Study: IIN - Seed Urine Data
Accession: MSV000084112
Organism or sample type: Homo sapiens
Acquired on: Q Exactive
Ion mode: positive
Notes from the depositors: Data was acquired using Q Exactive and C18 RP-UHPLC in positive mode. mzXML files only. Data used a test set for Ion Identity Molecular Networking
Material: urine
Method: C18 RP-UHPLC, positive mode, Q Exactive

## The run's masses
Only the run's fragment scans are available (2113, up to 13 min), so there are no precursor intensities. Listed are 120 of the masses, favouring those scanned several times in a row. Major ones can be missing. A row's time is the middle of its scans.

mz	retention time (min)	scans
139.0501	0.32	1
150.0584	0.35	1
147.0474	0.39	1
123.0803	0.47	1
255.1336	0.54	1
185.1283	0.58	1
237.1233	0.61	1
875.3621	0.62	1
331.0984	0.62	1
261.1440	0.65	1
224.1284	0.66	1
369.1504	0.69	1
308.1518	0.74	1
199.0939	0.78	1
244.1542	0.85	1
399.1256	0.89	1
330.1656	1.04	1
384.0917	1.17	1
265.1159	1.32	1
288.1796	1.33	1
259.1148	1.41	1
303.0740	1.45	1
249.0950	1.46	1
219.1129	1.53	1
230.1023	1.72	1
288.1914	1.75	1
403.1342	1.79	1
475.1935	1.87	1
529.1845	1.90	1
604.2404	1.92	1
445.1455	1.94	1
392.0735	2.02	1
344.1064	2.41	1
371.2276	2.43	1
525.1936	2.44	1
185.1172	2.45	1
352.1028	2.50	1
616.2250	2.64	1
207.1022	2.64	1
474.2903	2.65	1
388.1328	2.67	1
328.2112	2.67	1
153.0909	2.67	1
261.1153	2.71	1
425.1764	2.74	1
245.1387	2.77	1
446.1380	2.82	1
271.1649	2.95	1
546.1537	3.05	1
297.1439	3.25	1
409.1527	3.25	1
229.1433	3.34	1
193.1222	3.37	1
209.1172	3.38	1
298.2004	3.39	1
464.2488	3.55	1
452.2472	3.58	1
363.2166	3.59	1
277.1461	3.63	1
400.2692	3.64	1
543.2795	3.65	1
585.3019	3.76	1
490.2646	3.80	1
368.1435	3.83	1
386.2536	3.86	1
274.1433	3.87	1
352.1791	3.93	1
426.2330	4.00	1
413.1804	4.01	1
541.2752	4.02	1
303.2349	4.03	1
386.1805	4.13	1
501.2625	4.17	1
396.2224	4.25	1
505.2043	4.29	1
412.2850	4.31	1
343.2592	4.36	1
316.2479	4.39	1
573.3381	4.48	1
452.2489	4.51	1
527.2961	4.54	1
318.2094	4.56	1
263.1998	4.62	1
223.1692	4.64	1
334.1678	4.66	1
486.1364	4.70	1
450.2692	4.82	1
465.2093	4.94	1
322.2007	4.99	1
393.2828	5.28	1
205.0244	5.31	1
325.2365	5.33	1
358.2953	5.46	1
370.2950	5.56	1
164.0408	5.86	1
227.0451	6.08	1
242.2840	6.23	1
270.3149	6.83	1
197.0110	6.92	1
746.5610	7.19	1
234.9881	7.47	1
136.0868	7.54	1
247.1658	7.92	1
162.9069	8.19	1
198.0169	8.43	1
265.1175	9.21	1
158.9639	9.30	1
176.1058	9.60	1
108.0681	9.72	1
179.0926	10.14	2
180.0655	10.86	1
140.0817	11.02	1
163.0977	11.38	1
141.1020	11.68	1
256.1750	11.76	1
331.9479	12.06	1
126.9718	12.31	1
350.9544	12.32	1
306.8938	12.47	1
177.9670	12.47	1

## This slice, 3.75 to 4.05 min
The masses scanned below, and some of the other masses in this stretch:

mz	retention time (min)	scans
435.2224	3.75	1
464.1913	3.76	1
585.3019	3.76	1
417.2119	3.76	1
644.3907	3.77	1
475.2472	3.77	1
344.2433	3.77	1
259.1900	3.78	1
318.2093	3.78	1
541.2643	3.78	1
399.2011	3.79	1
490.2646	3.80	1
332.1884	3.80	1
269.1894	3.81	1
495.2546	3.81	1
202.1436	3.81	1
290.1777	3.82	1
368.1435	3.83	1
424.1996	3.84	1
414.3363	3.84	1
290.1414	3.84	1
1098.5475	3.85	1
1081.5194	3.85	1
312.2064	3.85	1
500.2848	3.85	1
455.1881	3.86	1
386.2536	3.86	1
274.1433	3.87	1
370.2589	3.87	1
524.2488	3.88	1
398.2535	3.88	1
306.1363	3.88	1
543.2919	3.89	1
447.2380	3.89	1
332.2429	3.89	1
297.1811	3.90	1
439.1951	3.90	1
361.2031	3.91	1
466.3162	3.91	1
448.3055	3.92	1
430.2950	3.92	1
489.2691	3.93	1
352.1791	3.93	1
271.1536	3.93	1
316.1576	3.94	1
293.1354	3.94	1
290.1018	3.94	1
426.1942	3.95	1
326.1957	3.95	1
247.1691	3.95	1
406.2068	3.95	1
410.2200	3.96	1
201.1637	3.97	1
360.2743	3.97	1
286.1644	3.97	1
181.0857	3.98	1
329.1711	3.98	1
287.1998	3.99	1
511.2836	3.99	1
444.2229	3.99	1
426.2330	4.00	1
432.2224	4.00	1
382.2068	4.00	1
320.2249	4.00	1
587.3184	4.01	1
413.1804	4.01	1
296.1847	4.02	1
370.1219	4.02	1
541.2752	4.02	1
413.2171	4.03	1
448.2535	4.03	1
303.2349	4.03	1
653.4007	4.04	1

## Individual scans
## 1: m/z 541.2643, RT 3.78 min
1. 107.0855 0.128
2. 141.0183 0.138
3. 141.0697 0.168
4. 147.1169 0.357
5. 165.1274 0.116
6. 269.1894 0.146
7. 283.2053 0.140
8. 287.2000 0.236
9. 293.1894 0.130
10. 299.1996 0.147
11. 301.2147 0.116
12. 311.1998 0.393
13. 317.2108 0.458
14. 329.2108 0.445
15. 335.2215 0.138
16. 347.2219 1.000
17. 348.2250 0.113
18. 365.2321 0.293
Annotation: Tentatively CC12CCC(OC3OC(C(=O)O)C(O)C(O)C3O)CC1CCC1C2C(=O)CC2(C)C1CCC2(O)C(=O)CO or a related isomer (C27H40O11, [M+H]+).
Assigned peaks: 107.0855 = C8H11+ | 141.0183 = C6H5O4+ | 141.0697 = C11H9+ | 147.1169 = C11H15+ | 165.1274 = C11H17O+ | 269.1894 = C19H25O+ | 283.2053 = C20H27O+ | 287.2000 = C19H27O2+ | 293.1894 = C21H25O+ | 299.1996 = C20H27O2+ | 311.1998 = C21H27O2+ | 317.2108 = C20H29O3+ | 329.2108 = C21H29O3+ | 335.2215 = C20H31O4+ | 347.2219 = C21H31O4+ | 365.2321 = C21H33O5+
Possible structures for C27H40O11 [M+H]+ (probability): CC12CCC(OC3OC(C(=O)O)C(O)C(O)C3O)CC1CCC1C2C(=O)CC2(C)C1CCC2(O)C(=O)CO 33% | CC12CCC(O)CC1CCC1C2C(=O)CC2(C)C1CCC2(O)C(=O)COC1OC(C(=O)O)C(O)C(O)C1O 23% | something else 44%

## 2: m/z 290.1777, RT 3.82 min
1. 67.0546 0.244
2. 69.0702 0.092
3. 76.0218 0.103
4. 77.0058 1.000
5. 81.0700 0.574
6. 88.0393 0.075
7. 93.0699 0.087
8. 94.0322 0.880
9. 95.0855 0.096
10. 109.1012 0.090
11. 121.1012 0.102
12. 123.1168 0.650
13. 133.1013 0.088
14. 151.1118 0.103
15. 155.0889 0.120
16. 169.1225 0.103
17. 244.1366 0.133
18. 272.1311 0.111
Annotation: Best ion formula, uncertain: C14H28NO3S+. A better scan would help confirm this.
Assigned peaks: 67.0546 = C5H7+ | 69.0702 = C5H9+ | 76.0218 = C2H6NS+ | 77.0058 = C2H5OS+ | 81.0700 = C6H9+ | 88.0393 = C3H6NO2+ | 93.0699 = C7H9+ | 94.0322 = C2H8NOS+ | 95.0855 = C7H11+ | 109.1012 = C8H13+ | 121.1012 = C9H13+ | 123.1168 = C9H15+ | 133.1013 = C10H13+ | 151.1118 = C10H15O+ | 155.0889 = C9H15S+ | 169.1225 = C10H17O2+ | 244.1366 = C12H22NO2S+ (loss of C2H6O)

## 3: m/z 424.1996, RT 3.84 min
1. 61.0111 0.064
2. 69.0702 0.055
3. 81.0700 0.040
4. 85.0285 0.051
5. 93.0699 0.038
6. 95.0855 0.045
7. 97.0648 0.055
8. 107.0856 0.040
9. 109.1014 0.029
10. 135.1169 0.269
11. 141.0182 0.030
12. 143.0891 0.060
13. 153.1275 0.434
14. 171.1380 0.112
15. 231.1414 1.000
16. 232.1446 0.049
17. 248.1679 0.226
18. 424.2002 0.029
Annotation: Precursor loses C6H8O6 to 248.1679. Tentative formulas, best first: C18H34NO8S+ 0.70. Top candidate: [M+NH4]+ of C18H30O8S. If C18H34NO8S+: fragment formulas: 248.1679 C12H26NO2S+, 231.1414 C12H23O2S+, 171.1380 C10H19O2+, 153.1275 C10H17O+, 143.0891 C8H15S+, 135.1169 C10H15+, 97.0648 C6H9O+, 95.0855 C7H11+, 85.0285 C4H5O2+, 81.0700 C6H9+, 69.0702 C5H9+, 61.0111 C2H5S+. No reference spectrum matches.

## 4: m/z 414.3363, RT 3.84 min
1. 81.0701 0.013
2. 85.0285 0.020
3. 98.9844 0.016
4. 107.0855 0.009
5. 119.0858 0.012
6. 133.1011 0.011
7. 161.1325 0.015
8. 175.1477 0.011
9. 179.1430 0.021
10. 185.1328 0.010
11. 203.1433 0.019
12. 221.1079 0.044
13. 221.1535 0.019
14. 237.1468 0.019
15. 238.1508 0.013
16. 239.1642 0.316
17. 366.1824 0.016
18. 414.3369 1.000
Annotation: Best ion formula, uncertain: C27H44NO2+.

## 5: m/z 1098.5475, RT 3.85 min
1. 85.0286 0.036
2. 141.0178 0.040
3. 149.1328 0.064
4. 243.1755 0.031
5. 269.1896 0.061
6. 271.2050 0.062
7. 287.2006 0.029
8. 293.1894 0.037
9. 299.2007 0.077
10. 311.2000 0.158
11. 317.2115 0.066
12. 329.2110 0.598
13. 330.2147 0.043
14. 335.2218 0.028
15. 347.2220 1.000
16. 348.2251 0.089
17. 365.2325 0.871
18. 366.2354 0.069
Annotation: Appears at about the same time as scan 1, and together they fit one molecule, C27H40O11, as [M+H]+ there and [2M+NH4]+ here. That would make the ion C54H84NO22+.
Assigned peaks: 141.0178 = C6H5O4+ | 149.1328 = C11H17+ | 269.1896 = C19H25O+ | 271.2050 = C19H27O+ | 299.2007 = C20H27O2+ | 311.2000 = C21H27O2+ | 317.2115 = C20H29O3+ | 329.2110 = C21H29O3+ | 347.2220 = C21H31O4+ | 365.2325 = C21H33O5+

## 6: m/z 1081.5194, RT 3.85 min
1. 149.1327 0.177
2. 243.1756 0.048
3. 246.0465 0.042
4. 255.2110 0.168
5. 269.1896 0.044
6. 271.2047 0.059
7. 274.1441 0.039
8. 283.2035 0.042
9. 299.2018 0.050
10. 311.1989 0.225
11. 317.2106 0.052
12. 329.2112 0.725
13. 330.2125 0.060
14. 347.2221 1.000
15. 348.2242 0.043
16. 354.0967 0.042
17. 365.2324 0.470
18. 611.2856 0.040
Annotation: Appears at about the same time as scan 1, and together they fit one molecule, C27H40O11, as [M+H]+ there and [2M+H]+ here. That would make the ion C54H81O22+.
Assigned peaks: 149.1327 = C11H17+ | 255.2110 = C19H27+ | 269.1896 = C19H25O+ | 271.2047 = C19H27O+ | 299.2018 = C20H27O2+ | 317.2106 = C20H29O3+ | 329.2112 = C21H29O3+ | 347.2221 = C21H31O4+ | 365.2324 = C21H33O5+

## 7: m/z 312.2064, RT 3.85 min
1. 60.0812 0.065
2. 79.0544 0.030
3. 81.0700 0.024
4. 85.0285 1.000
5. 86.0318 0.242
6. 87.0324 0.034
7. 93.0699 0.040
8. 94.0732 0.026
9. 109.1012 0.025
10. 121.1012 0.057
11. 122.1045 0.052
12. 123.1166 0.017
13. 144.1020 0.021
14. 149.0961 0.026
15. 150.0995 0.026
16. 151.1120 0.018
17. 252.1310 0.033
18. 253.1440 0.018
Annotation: By mass alone: 121.1012 C9H13+, 85.0285 C4H5O2+, 60.0812 C3H10N+. Possible markers: 85.0285 (the acylcarnitine marker). Formula: undetermined. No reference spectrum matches.

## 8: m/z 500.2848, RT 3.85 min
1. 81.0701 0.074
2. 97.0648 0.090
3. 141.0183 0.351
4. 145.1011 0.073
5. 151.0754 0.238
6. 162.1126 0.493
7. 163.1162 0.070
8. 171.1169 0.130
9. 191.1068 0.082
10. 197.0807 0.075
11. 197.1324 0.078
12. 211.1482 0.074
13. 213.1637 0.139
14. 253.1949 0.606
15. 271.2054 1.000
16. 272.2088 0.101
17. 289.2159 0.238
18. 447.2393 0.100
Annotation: Best ion formula, uncertain: C25H42NO9+. Likely class: Steroids and steroid derivatives.
Assigned peaks: 81.0701 = C6H9+ | 97.0648 = C6H9O+ | 141.0183 = C6H5O4+ | 145.1011 = C11H13+ | 151.0754 = C9H11O2+ | 162.1126 = C7H16NO3+ | 171.1169 = C13H15+ | 191.1068 = C12H15O2+ | 197.0807 = C10H13O4+ | 197.1324 = C15H17+ | 211.1482 = C16H19+ | 213.1637 = C16H21+ | 253.1949 = C19H25+ | 271.2054 = C19H27O+ | 289.2159 = C19H29O2+ | 447.2393 = C25H35O7+ (loss of 2 H2O + NH3)

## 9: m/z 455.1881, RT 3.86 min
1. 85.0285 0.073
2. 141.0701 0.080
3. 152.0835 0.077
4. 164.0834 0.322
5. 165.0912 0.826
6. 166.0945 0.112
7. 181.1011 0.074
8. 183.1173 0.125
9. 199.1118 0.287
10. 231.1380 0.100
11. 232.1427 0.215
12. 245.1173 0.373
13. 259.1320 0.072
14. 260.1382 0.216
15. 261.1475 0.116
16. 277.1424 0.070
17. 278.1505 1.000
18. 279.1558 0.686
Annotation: Best ion formula, uncertain: C20H32NaO10+. A better scan would help confirm this.
Assigned peaks: 85.0285 = C4H5O2+ | 141.0701 = C11H9+ | 164.0834 = C10H12O2+• | 165.0912 = C10H13O2+ | 181.1011 = C14H13+ | 183.1173 = C14H15+ | 199.1118 = C14H15O+ | 231.1380 = C15H19O2+ | 245.1173 = C15H17O3+ | 260.1382 = C14H21NaO3+• | 261.1475 = C16H21O3+ | 278.1505 = C16H22O4+• | 279.1558 = C14H24NaO4+

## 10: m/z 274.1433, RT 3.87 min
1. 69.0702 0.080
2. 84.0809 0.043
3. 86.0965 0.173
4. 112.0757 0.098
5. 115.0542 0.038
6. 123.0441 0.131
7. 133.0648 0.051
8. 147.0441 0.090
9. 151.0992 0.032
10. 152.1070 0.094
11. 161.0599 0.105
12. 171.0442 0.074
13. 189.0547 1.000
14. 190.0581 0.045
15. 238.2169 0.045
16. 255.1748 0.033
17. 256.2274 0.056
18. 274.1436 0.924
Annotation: Tentatively O=C(C=CC=Cc1ccc(O)c(O)c1)N1CCCCC1 (C16H19NO3, [M+H]+).
Assigned peaks: 69.0702 = C5H9+ | 84.0809 = C5H10N+ | 86.0965 = C5H12N+ | 112.0757 = C6H10NO+ | 123.0441 = C7H7O2+ | 133.0648 = C9H9O+ | 147.0441 = C9H7O2+ | 152.1070 = C9H14NO+ | 161.0599 = C10H9O2+ | 171.0442 = C11H7O2+ | 189.0547 = C11H9O3+ (loss of C5H11N) | 274.1436 = C16H20NO3+ (precursor)
Possible structures for C16H19NO3 [M+H]+ (probability): O=C(C=CC=Cc1ccc(O)c(O)c1)N1CCCCC1 65% | something else 35%

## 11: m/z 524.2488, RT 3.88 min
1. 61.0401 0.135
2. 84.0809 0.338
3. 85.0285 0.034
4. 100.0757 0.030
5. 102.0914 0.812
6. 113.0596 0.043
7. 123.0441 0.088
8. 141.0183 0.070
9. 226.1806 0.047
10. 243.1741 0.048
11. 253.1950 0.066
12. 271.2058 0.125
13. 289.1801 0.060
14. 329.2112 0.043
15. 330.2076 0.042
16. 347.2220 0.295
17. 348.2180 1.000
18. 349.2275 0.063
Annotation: Likely formula C26H37NO10 ([M+H]+, ion C26H38NO10+).
Assigned peaks: 84.0809 = C5H10N+ | 102.0914 = C5H12NO+ | 113.0596 = C6H9O2+ | 123.0441 = C7H7O2+ | 141.0183 = C6H5O4+ | 226.1806 = C13H24NO2+ | 243.1741 = C17H23O+ | 253.1950 = C19H25+ | 271.2058 = C19H27O+ | 289.1801 = C18H25O3+ | 329.2112 = C21H29O3+ | 330.2076 = C20H28NO3+ | 347.2220 = C21H31O4+ | 348.2180 = C20H30NO4+

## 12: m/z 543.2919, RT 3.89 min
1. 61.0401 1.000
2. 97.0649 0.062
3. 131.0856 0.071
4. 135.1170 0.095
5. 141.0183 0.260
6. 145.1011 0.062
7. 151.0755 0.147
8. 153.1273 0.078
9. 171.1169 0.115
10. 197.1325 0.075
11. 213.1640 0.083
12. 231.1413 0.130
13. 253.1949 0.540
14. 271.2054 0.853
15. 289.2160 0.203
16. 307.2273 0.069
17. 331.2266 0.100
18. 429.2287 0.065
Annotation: By mass alone: 171.1169 C13H15+, 153.1273 C10H17O+, 145.1011 C11H13+, 135.1170 C10H15+, 131.0856 C10H11+, 97.0649 C6H9O+. Tentative formulas, best first: C26H43N2O10+ 0.34. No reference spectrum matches.

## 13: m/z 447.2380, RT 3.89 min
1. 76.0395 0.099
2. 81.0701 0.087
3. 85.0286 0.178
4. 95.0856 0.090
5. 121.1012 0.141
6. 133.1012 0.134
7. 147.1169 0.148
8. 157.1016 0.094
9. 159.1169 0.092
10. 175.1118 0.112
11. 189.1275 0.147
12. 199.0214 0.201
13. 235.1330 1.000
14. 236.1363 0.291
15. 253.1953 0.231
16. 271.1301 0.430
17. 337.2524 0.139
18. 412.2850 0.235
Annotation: Best ion formula, uncertain: C25H35O7+.
Assigned peaks: 81.0701 = C6H9+ | 85.0286 = C4H5O2+ | 95.0856 = C7H11+ | 121.1012 = C9H13+ | 133.1012 = C10H13+ | 147.1169 = C11H15+ | 157.1016 = C12H13+ | 159.1169 = C12H15+ | 175.1118 = C12H15O+ | 189.1275 = C13H17O+ | 235.1330 = C14H19O3+ | 253.1953 = C19H25+

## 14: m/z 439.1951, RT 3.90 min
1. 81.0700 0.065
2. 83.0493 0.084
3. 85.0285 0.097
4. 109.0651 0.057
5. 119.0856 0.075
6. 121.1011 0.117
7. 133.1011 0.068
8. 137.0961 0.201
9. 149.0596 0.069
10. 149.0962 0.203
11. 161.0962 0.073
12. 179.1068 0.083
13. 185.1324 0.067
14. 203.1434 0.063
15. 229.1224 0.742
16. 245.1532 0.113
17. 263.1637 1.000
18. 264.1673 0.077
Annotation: Best ion formula, uncertain: C20H32NaO9+. A better scan would help confirm this.
Assigned peaks: 81.0700 = C6H9+ | 83.0493 = C5H7O+ | 85.0285 = C4H5O2+ | 109.0651 = C7H9O+ | 119.0856 = C9H11+ | 121.1011 = C9H13+ | 133.1011 = C10H13+ | 137.0961 = C9H13O+ | 149.0596 = C9H9O2+ | 149.0962 = C10H13O+ | 161.0962 = C11H13O+ | 179.1068 = C11H15O2+ | 185.1324 = C14H17+ | 203.1434 = C14H19O+ | 229.1224 = C15H17O2+ | 245.1532 = C16H21O2+ | 263.1637 = C16H23O3+

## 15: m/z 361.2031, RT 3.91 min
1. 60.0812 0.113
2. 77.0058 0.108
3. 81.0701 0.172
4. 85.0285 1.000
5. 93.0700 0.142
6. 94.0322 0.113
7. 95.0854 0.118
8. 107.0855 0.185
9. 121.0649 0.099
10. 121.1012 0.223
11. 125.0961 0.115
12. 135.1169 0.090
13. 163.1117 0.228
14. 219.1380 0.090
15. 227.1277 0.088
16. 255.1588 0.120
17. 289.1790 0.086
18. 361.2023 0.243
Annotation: By mass alone: 163.1117 C11H15O+, 135.1169 C10H15+, 125.0961 C8H13O+, 121.1012 C9H13+, 121.0649 C8H9O+, 107.0855 C8H11+, 95.0854 C7H11+, 93.0700 C7H9+, 85.0285 C4H5O2+, 81.0701 C6H9+, 60.0812 C3H10N+. Possible markers: 85.0285 (the acylcarnitine marker). Formula: undetermined. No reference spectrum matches.

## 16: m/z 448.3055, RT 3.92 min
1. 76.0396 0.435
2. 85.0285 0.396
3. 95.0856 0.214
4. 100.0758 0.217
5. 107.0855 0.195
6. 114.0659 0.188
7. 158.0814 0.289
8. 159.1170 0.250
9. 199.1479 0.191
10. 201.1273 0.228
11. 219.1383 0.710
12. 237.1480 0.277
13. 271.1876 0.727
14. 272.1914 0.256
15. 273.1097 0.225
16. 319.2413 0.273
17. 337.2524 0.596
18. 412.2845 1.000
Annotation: [M+H-H2O]+ of C26H43NO6; probably glycohyocholic acid, CC(CCC(=O)NCC(=O)O)C1CCC2C3C(O)C(O)C4CC(O)CCC4(C)C3CCC12C or a near isomer.
Assigned peaks: 76.0396 = C2H6NO2+ | 85.0285 = C4H5O2+ | 95.0856 = C7H11+ | 100.0758 = C5H10NO+ | 107.0855 = C8H11+ | 158.0814 = C7H12NO3+ | 159.1170 = C12H15+ | 199.1479 = C15H19+ | 201.1273 = C14H17O+ | 219.1383 = C14H19O2+ | 237.1480 = C14H21O3+ | 319.2413 = C24H31+ | 337.2524 = C24H33O+ | 412.2845 = C26H38NO3+ (loss of 2 H2O)

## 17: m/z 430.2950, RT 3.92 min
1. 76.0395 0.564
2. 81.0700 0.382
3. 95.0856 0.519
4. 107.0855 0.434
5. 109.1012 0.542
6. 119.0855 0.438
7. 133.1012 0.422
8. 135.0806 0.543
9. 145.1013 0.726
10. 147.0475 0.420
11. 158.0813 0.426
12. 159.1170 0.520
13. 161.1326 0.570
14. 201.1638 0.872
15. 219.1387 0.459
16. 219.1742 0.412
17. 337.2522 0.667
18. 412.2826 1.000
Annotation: Appears at about the same time as scan 16, and together they fit one molecule, C26H43NO6, as [M+H-H2O]+ there and [M+H-2H2O]+ here. So this ion is probably C26H40NO4+.
Assigned peaks: 76.0395 = C2H6NO2+ | 81.0700 = C6H9+ | 95.0856 = C7H11+ | 107.0855 = C8H11+ | 109.1012 = C8H13+ | 119.0855 = C9H11+ | 133.1012 = C10H13+ | 135.0806 = C9H11O+ | 145.1013 = C11H13+ | 158.0813 = C7H12NO3+ | 159.1170 = C12H15+ | 161.1326 = C12H17+ | 201.1638 = C15H21+ | 219.1387 = C14H19O2+ | 219.1742 = C15H23O+ | 337.2522 = C24H33O+ (loss of C2H7NO3)

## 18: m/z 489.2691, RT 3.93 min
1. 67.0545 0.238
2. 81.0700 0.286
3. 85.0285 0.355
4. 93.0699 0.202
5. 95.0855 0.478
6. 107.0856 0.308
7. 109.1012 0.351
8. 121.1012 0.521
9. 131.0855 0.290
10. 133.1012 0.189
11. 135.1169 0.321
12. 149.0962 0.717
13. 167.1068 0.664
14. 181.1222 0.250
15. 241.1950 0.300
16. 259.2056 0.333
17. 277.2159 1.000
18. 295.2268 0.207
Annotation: Likely formula C24H40O10 ([M+H]+, ion C24H41O10+).
Assigned peaks: 67.0545 = C5H7+ | 81.0700 = C6H9+ | 85.0285 = C4H5O2+ | 93.0699 = C7H9+ | 95.0855 = C7H11+ | 107.0856 = C8H11+ | 109.1012 = C8H13+ | 121.1012 = C9H13+ | 131.0855 = C10H11+ | 133.1012 = C10H13+ | 135.1169 = C10H15+ | 149.0962 = C10H13O+ | 167.1068 = C10H15O2+ | 181.1222 = C11H17O2+ | 241.1950 = C18H25+ | 259.2056 = C18H27O+ | 277.2159 = C18H29O2+ | 295.2268 = C18H31O3+

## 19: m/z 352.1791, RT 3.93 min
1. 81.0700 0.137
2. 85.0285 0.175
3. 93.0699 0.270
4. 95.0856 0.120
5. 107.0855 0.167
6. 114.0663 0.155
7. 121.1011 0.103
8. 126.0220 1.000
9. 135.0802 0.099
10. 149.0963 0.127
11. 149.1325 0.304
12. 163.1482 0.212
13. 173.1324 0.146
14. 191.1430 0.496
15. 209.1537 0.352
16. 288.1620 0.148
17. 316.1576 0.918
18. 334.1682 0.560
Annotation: Likely formula C15H29NO6S ([M+H]+, ion C15H30NO6S+).
Assigned peaks: 81.0700 = C6H9+ | 85.0285 = C4H5O2+ | 93.0699 = C7H9+ | 95.0856 = C7H11+ | 107.0855 = C8H11+ | 121.1011 = C9H13+ | 126.0220 = C2H8NO3S+ | 135.0802 = C9H11O+ | 149.0963 = C10H13O+ | 149.1325 = C11H17+ | 163.1482 = C12H19+ | 173.1324 = C13H17+ | 191.1430 = C13H19O+ | 209.1537 = C13H21O2+ | 288.1620 = C14H26NO3S+ (loss of CH2O2 + H2O) | 316.1576 = C15H26NO4S+ (loss of 2 H2O) | 334.1682 = C15H28NO5S+ (loss of H2O)
Possible structures for C15H29NO6S [M+H]+ (probability): O=C(O)CCCCCCCCCCCC(=O)NCCS(=O)(=O)O (in silico) 13% | something else 87%

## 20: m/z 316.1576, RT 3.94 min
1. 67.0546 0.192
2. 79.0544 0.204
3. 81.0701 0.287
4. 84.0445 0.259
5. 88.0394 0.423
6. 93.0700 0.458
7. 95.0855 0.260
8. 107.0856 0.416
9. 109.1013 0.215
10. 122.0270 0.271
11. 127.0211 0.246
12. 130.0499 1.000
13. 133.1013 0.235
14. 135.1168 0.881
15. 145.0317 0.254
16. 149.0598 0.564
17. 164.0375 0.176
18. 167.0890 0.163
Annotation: Appears at about the same time as scan 19, and the two masses fit one molecule, C15H29NO6S, as [M+H]+ there and [M+H-2H2O]+ here. The ion is then C15H26NO4S+.
Assigned peaks: 67.0546 = C5H7+ | 79.0544 = C6H7+ | 81.0701 = C6H9+ | 84.0445 = C4H6NO+ | 88.0394 = C3H6NO2+ | 93.0700 = C7H9+ | 95.0855 = C7H11+ | 107.0856 = C8H11+ | 109.1013 = C8H13+ | 122.0270 = C3H8NO2S+ | 127.0211 = C6H7OS+ | 130.0499 = C5H8NO3+ | 133.1013 = C10H13+ | 135.1168 = C10H15+ | 145.0317 = C6H9O2S+ | 149.0598 = C9H9O2+ | 164.0375 = C5H10NO3S+ | 167.0890 = C10H15S+

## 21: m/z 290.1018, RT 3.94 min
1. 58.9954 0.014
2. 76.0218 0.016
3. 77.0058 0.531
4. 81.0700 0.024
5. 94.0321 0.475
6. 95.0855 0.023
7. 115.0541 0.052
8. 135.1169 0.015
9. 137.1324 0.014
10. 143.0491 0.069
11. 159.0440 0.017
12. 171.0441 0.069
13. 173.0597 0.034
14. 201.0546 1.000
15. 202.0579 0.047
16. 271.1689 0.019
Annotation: Best ion formula, uncertain: C15H16NO5+. Some main peaks are unassigned, so the spectrum may be mixed.

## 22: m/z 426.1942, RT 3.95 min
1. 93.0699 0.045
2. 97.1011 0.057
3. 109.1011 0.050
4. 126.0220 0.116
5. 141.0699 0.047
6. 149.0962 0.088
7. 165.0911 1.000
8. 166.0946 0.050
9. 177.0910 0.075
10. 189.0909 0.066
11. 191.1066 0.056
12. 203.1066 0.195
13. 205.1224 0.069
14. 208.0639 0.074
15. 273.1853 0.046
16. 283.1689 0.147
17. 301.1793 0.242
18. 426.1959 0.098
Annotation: Likely formula C21H31NO6S ([M+H]+, ion C21H32NO6S+).
Assigned peaks: 93.0699 = C7H9+ | 97.1011 = C7H13+ | 109.1011 = C8H13+ | 126.0220 = C2H8NO3S+ | 141.0699 = C11H9+ | 149.0962 = C10H13O+ | 165.0911 = C10H13O2+ | 177.0910 = C11H13O2+ | 189.0909 = C12H13O2+ | 191.1066 = C12H15O2+ | 203.1066 = C13H15O2+ | 205.1224 = C13H17O2+ | 208.0639 = C7H14NO4S+ | 273.1853 = C18H25O2+ | 283.1689 = C19H23O2+ | 301.1793 = C19H25O3+ | 426.1959 = C21H32NO6S+ (precursor)

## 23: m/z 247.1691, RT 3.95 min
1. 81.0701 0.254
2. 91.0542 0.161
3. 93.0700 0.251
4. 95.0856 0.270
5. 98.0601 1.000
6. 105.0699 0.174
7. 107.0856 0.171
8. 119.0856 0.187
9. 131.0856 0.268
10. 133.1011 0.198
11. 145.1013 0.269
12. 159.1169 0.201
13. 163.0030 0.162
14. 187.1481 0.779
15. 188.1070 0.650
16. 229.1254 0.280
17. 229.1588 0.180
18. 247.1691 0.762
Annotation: Ion formula C16H23O2+; adduct and structure open.
Assigned peaks: 81.0701 = C6H9+ | 91.0542 = C7H7+ | 93.0700 = C7H9+ | 95.0856 = C7H11+ | 105.0699 = C8H9+ | 107.0856 = C8H11+ | 119.0856 = C9H11+ | 131.0856 = C10H11+ | 133.1011 = C10H13+ | 145.1013 = C11H13+ | 159.1169 = C12H15+ (loss of C4H8O2) | 187.1481 = C14H19+ (loss of C2H4O2) | 229.1588 = C16H21O+ (loss of H2O) | 247.1691 = C16H23O2+ (precursor)
Possible structures for C16H22O2 [M+H]+ (probability): C=C1CCCC2(C)CC3OC(=O)C4(CC4)C3CC12 16% | something else 84%

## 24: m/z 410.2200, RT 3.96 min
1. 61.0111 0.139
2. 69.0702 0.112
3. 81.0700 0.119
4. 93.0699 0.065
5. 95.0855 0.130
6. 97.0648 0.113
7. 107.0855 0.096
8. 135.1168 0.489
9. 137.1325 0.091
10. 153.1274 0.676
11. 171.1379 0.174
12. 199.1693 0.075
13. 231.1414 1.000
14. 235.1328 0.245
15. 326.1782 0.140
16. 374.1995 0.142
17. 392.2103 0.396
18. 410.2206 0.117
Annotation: Likely formula C18H35NO7S ([M+H]+, ion C18H36NO7S+).
Assigned peaks: 61.0111 = C2H5S+ | 69.0702 = C5H9+ | 81.0700 = C6H9+ | 93.0699 = C7H9+ | 95.0855 = C7H11+ | 97.0648 = C6H9O+ | 107.0855 = C8H11+ | 135.1168 = C10H15+ | 137.1325 = C10H17+ | 153.1274 = C10H17O+ | 171.1379 = C10H19O2+ | 199.1693 = C12H23O2+ | 231.1414 = C12H23O2S+ | 326.1782 = C17H28NO3S+ | 374.1995 = C18H32NO5S+ (loss of 2 H2O) | 392.2103 = C18H34NO6S+ (loss of H2O) | 410.2206 = C18H36NO7S+ (precursor)

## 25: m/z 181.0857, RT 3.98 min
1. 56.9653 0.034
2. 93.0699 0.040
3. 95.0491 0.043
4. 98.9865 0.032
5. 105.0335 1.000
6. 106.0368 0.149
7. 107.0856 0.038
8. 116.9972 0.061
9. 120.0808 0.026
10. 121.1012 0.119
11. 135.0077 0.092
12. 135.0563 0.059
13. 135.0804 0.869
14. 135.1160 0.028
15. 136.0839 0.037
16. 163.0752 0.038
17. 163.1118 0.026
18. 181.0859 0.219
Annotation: Likely formula C10H12O3 ([M+H]+, ion C10H13O3+).
Assigned peaks: 95.0491 = C6H7O+ (loss of C4H6O2) | 105.0335 = C7H5O+ (loss of C3H8O2) | 135.0804 = C9H11O+ (loss of CH2O2) | 181.0859 = C10H13O3+ (precursor)

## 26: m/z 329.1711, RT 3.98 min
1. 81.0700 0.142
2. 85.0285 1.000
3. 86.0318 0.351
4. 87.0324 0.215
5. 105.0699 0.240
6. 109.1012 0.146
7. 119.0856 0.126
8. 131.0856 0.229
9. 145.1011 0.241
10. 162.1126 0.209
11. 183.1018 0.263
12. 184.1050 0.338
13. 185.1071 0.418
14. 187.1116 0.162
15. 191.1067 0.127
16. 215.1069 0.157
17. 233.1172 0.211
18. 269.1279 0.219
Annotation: By mass alone: 162.1126 C7H16NO3+, 145.1011 C11H13+, 131.0856 C10H11+, 119.0856 C9H11+, 109.1012 C8H13+, 105.0699 C8H9+, 85.0285 C4H5O2+, 81.0700 C6H9+. Formula: undetermined. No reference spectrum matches.

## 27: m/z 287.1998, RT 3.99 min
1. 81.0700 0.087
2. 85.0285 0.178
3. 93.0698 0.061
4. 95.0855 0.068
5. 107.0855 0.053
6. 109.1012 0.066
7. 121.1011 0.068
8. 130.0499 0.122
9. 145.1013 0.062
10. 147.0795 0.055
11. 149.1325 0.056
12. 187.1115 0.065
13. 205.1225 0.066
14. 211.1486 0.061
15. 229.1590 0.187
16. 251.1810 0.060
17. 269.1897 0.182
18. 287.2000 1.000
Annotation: Best ion formula, uncertain: C19H27O2+.
Assigned peaks: 81.0700 = C6H9+ | 85.0285 = C4H5O2+ | 93.0698 = C7H9+ | 95.0855 = C7H11+ | 107.0855 = C8H11+ | 109.1012 = C8H13+ | 121.1011 = C9H13+ | 145.1013 = C11H13+ | 147.0795 = C10H11O+ | 149.1325 = C11H17+ | 187.1115 = C13H15O+ | 205.1225 = C13H17O2+ (loss of C6H10) | 211.1486 = C16H19+ (loss of C3H8O2) | 229.1590 = C16H21O+ (loss of C3H6O) | 269.1897 = C19H25O+ (loss of H2O) | 287.2000 = C19H27O2+ (precursor)

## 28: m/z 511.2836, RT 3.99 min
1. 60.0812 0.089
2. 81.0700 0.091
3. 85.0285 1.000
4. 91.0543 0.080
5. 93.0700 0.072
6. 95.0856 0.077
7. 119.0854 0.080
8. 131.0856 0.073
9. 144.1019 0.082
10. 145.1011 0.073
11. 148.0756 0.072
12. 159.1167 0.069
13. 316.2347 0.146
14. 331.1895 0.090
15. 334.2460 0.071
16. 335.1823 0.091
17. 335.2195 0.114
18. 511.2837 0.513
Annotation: By mass alone: 159.1167 C12H15+, 145.1011 C11H13+, 144.1019 C7H14NO2+, 131.0856 C10H11+, 119.0854 C9H11+, 95.0856 C7H11+, 93.0700 C7H9+, 91.0543 C7H7+, 85.0285 C4H5O2+, 81.0700 C6H9+, 60.0812 C3H10N+. Possible markers: 85.0285 (the acylcarnitine marker). Tentative formulas, best first: C26H43N2O6S+ 0.42. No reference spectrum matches.

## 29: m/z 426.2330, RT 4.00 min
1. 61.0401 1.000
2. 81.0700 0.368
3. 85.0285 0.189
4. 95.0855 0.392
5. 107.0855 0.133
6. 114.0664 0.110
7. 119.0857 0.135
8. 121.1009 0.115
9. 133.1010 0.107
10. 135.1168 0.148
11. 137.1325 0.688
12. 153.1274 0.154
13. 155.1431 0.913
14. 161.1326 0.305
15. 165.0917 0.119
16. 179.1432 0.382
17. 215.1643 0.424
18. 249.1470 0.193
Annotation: Likely formula C18H32O10 ([M+NH4]+, ion C18H36NO10+).
Assigned peaks: 81.0700 = C6H9+ | 85.0285 = C4H5O2+ | 95.0855 = C7H11+ | 107.0855 = C8H11+ | 119.0857 = C9H11+ | 121.1009 = C9H13+ | 133.1010 = C10H13+ | 135.1168 = C10H15+ | 137.1325 = C10H17+ | 153.1274 = C10H17O+ | 155.1431 = C10H19O+ | 161.1326 = C12H17+ | 165.0917 = C10H13O2+ | 179.1432 = C12H19O+ | 215.1643 = C12H23O3+

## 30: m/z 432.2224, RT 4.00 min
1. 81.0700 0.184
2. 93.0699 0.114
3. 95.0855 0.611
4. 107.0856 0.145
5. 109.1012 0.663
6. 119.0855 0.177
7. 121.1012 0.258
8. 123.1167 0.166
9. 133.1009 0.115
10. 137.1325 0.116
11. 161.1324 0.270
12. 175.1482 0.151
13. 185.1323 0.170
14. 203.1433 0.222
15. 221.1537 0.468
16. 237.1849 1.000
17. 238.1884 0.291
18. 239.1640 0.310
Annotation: Likely formula C20H30O9 ([M+NH4]+, ion C20H34NO9+).
Assigned peaks: 81.0700 = C6H9+ | 93.0699 = C7H9+ | 95.0855 = C7H11+ | 107.0856 = C8H11+ | 109.1012 = C8H13+ | 119.0855 = C9H11+ | 121.1012 = C9H13+ | 123.1167 = C9H15+ | 133.1009 = C10H13+ | 137.1325 = C10H17+ | 161.1324 = C12H17+ | 175.1482 = C13H19+ | 185.1323 = C14H17+ | 203.1433 = C14H19O+ | 221.1537 = C14H21O2+ | 237.1849 = C15H25O2+ | 239.1640 = C14H23O3+

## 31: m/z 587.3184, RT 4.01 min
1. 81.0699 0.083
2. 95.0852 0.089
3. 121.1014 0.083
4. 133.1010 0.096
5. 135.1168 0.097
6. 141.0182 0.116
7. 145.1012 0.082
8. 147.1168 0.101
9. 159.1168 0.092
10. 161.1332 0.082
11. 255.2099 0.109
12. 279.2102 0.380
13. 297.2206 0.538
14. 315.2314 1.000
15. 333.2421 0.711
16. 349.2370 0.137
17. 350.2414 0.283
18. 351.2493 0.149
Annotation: By mass alone: 161.1332 C12H17+, 159.1168 C12H15+, 147.1168 C11H15+, 145.1012 C11H13+, 135.1168 C10H15+, 133.1010 C10H13+, 121.1014 C9H13+, 95.0852 C7H11+, 81.0699 C6H9+. Tentative formulas, best first: C31H48NaO9+ 0.11; C28H47N2O11+ 0.10. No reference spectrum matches.

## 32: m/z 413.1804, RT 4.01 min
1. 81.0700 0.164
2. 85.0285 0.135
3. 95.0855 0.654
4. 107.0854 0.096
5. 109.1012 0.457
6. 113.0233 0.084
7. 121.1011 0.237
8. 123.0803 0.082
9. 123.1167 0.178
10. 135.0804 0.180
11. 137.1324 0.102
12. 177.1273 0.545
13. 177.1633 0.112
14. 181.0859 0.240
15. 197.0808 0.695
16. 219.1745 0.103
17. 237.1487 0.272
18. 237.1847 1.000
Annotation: Precursor loses C6H8O6 to 237.1487. Tentative formulas, best first: C20H29O9+ 0.87. Top candidate: [M+H]+ of C20H28O9. If C20H29O9+: assigned product ions: 237.1847 C15H25O2+, 237.1487 C14H21O3+, 219.1745 C15H23O+, 197.0808 C10H13O4+, 181.0859 C10H13O3+, 177.1633 C13H21+, 177.1273 C12H17O+, 137.1324 C10H17+, 135.0804 C9H11O+, 123.1167 C9H15+, 123.0803 C8H11O+, 121.1011 C9H13+, 113.0233 C5H5O3+, 109.1012 C8H13+, 107.0854 C8H11+, 95.0855 C7H11+, 85.0285 C4H5O2+, 81.0700 C6H9+. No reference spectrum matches.

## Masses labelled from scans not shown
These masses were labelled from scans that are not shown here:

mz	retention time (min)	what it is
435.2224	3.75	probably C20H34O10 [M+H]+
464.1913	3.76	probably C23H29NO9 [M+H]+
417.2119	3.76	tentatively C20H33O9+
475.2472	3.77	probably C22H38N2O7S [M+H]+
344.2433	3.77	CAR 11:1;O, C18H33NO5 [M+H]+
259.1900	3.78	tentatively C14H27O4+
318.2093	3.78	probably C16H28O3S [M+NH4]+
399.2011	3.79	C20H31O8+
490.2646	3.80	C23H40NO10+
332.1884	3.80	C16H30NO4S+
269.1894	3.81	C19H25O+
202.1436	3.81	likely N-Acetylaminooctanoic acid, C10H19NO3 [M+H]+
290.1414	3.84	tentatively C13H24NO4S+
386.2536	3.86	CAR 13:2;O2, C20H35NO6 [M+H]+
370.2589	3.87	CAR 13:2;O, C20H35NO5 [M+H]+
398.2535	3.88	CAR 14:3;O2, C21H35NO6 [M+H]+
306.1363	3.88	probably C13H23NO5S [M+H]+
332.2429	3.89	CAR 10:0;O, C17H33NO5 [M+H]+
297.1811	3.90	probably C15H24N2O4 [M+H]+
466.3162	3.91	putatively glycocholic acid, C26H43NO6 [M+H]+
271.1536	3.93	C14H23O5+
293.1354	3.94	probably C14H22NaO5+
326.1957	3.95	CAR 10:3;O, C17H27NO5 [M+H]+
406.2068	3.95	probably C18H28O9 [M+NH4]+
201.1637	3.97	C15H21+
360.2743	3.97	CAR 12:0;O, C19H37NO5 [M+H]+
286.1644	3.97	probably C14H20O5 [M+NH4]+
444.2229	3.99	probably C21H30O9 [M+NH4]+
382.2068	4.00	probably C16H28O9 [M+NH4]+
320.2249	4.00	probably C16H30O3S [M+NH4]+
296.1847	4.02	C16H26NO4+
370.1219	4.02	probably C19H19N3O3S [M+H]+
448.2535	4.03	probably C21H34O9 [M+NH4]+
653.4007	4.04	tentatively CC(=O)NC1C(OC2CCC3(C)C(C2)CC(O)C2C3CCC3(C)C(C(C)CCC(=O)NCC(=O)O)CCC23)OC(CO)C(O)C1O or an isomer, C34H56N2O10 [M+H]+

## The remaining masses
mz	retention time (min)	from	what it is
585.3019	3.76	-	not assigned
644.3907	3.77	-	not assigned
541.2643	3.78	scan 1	tentatively CC12CCC(OC3OC(C(=O)O)C(O)C(O)C3O)CC1CCC1C2C(=O)CC2(C)C1CCC2(O)C(=O)CO or an isomer, C27H40O11 [M+H]+
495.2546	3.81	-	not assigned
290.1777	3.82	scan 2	tentatively C14H28NO3S+
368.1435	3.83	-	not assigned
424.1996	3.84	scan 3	not assigned
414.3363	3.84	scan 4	tentatively C27H44NO2+
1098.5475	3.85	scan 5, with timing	probably [2M+NH4]+ of the molecule that gives 541.2643 (C27H40O11)
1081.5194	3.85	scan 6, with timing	probably [2M+H]+ of the molecule that gives 541.2643 (C27H40O11)
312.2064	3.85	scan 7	not assigned
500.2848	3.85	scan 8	tentatively C25H42NO9+
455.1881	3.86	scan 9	tentatively C20H32NaO10+
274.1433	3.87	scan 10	tentatively O=C(C=CC=Cc1ccc(O)c(O)c1)N1CCCCC1, C16H19NO3 [M+H]+
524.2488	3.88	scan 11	probably C26H37NO10 [M+H]+
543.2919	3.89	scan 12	not assigned
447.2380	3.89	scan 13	tentatively C25H35O7+
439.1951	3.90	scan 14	tentatively C20H32NaO9+
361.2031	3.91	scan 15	not assigned
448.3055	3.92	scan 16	likely glycohyocholic acid or an isomer, C26H43NO6 [M+H-H2O]+
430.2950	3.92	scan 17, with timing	probably [M+H-2H2O]+ of the molecule that gives 466.3162 (putatively glycocholic acid)
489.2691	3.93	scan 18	probably C24H40O10 [M+H]+
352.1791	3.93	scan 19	probably C15H29NO6S [M+H]+
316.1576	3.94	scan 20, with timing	probably [M+H-2H2O]+ of the molecule that gives 352.1791 (C15H29NO6S)
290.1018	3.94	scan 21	tentatively C15H16NO5+ (the spectrum may be mixed)
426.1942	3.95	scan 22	probably C21H31NO6S [M+H]+
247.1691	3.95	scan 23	C16H23O2+
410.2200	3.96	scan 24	probably C18H35NO7S [M+H]+
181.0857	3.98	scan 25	probably C10H12O3 [M+H]+
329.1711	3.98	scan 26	not assigned
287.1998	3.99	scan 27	tentatively C19H27O2+
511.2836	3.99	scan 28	not assigned
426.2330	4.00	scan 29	probably C18H32O10 [M+NH4]+
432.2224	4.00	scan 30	probably C20H30O9 [M+NH4]+
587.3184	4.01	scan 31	not assigned
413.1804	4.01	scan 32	not assigned
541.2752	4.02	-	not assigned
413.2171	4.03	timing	probably [M+H-H2O]+ of the molecule that gives 448.2535 (C21H34O9)
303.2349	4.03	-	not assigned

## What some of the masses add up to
- At 3.78 min, 3 masses probably come from one molecule, tentatively CC12CCC(OC3OC(C(=O)O)C(O)C(O)C3O)CC1CCC1C2C(=O)CC2(C)C1CCC2(O)C(=O)CO or an isomer (C27H40O11): 541.2643 [M+H]+, 1081.5194 [2M+H]+ and 1098.5475 [2M+NH4]+.
- At 3.91 min, 2 masses probably come from one molecule, putatively glycocholic acid (C26H43NO6): 466.3162 [M+H]+ and 430.2950 [M+H-2H2O]+.
- At 3.93 min, 2 masses probably come from one molecule, C15H29NO6S: 352.1791 [M+H]+ and 316.1576 [M+H-2H2O]+.
- At 4.03 min, 2 masses probably come from one molecule, C21H34O9: 448.2535 [M+NH4]+ and 413.2171 [M+H-H2O]+.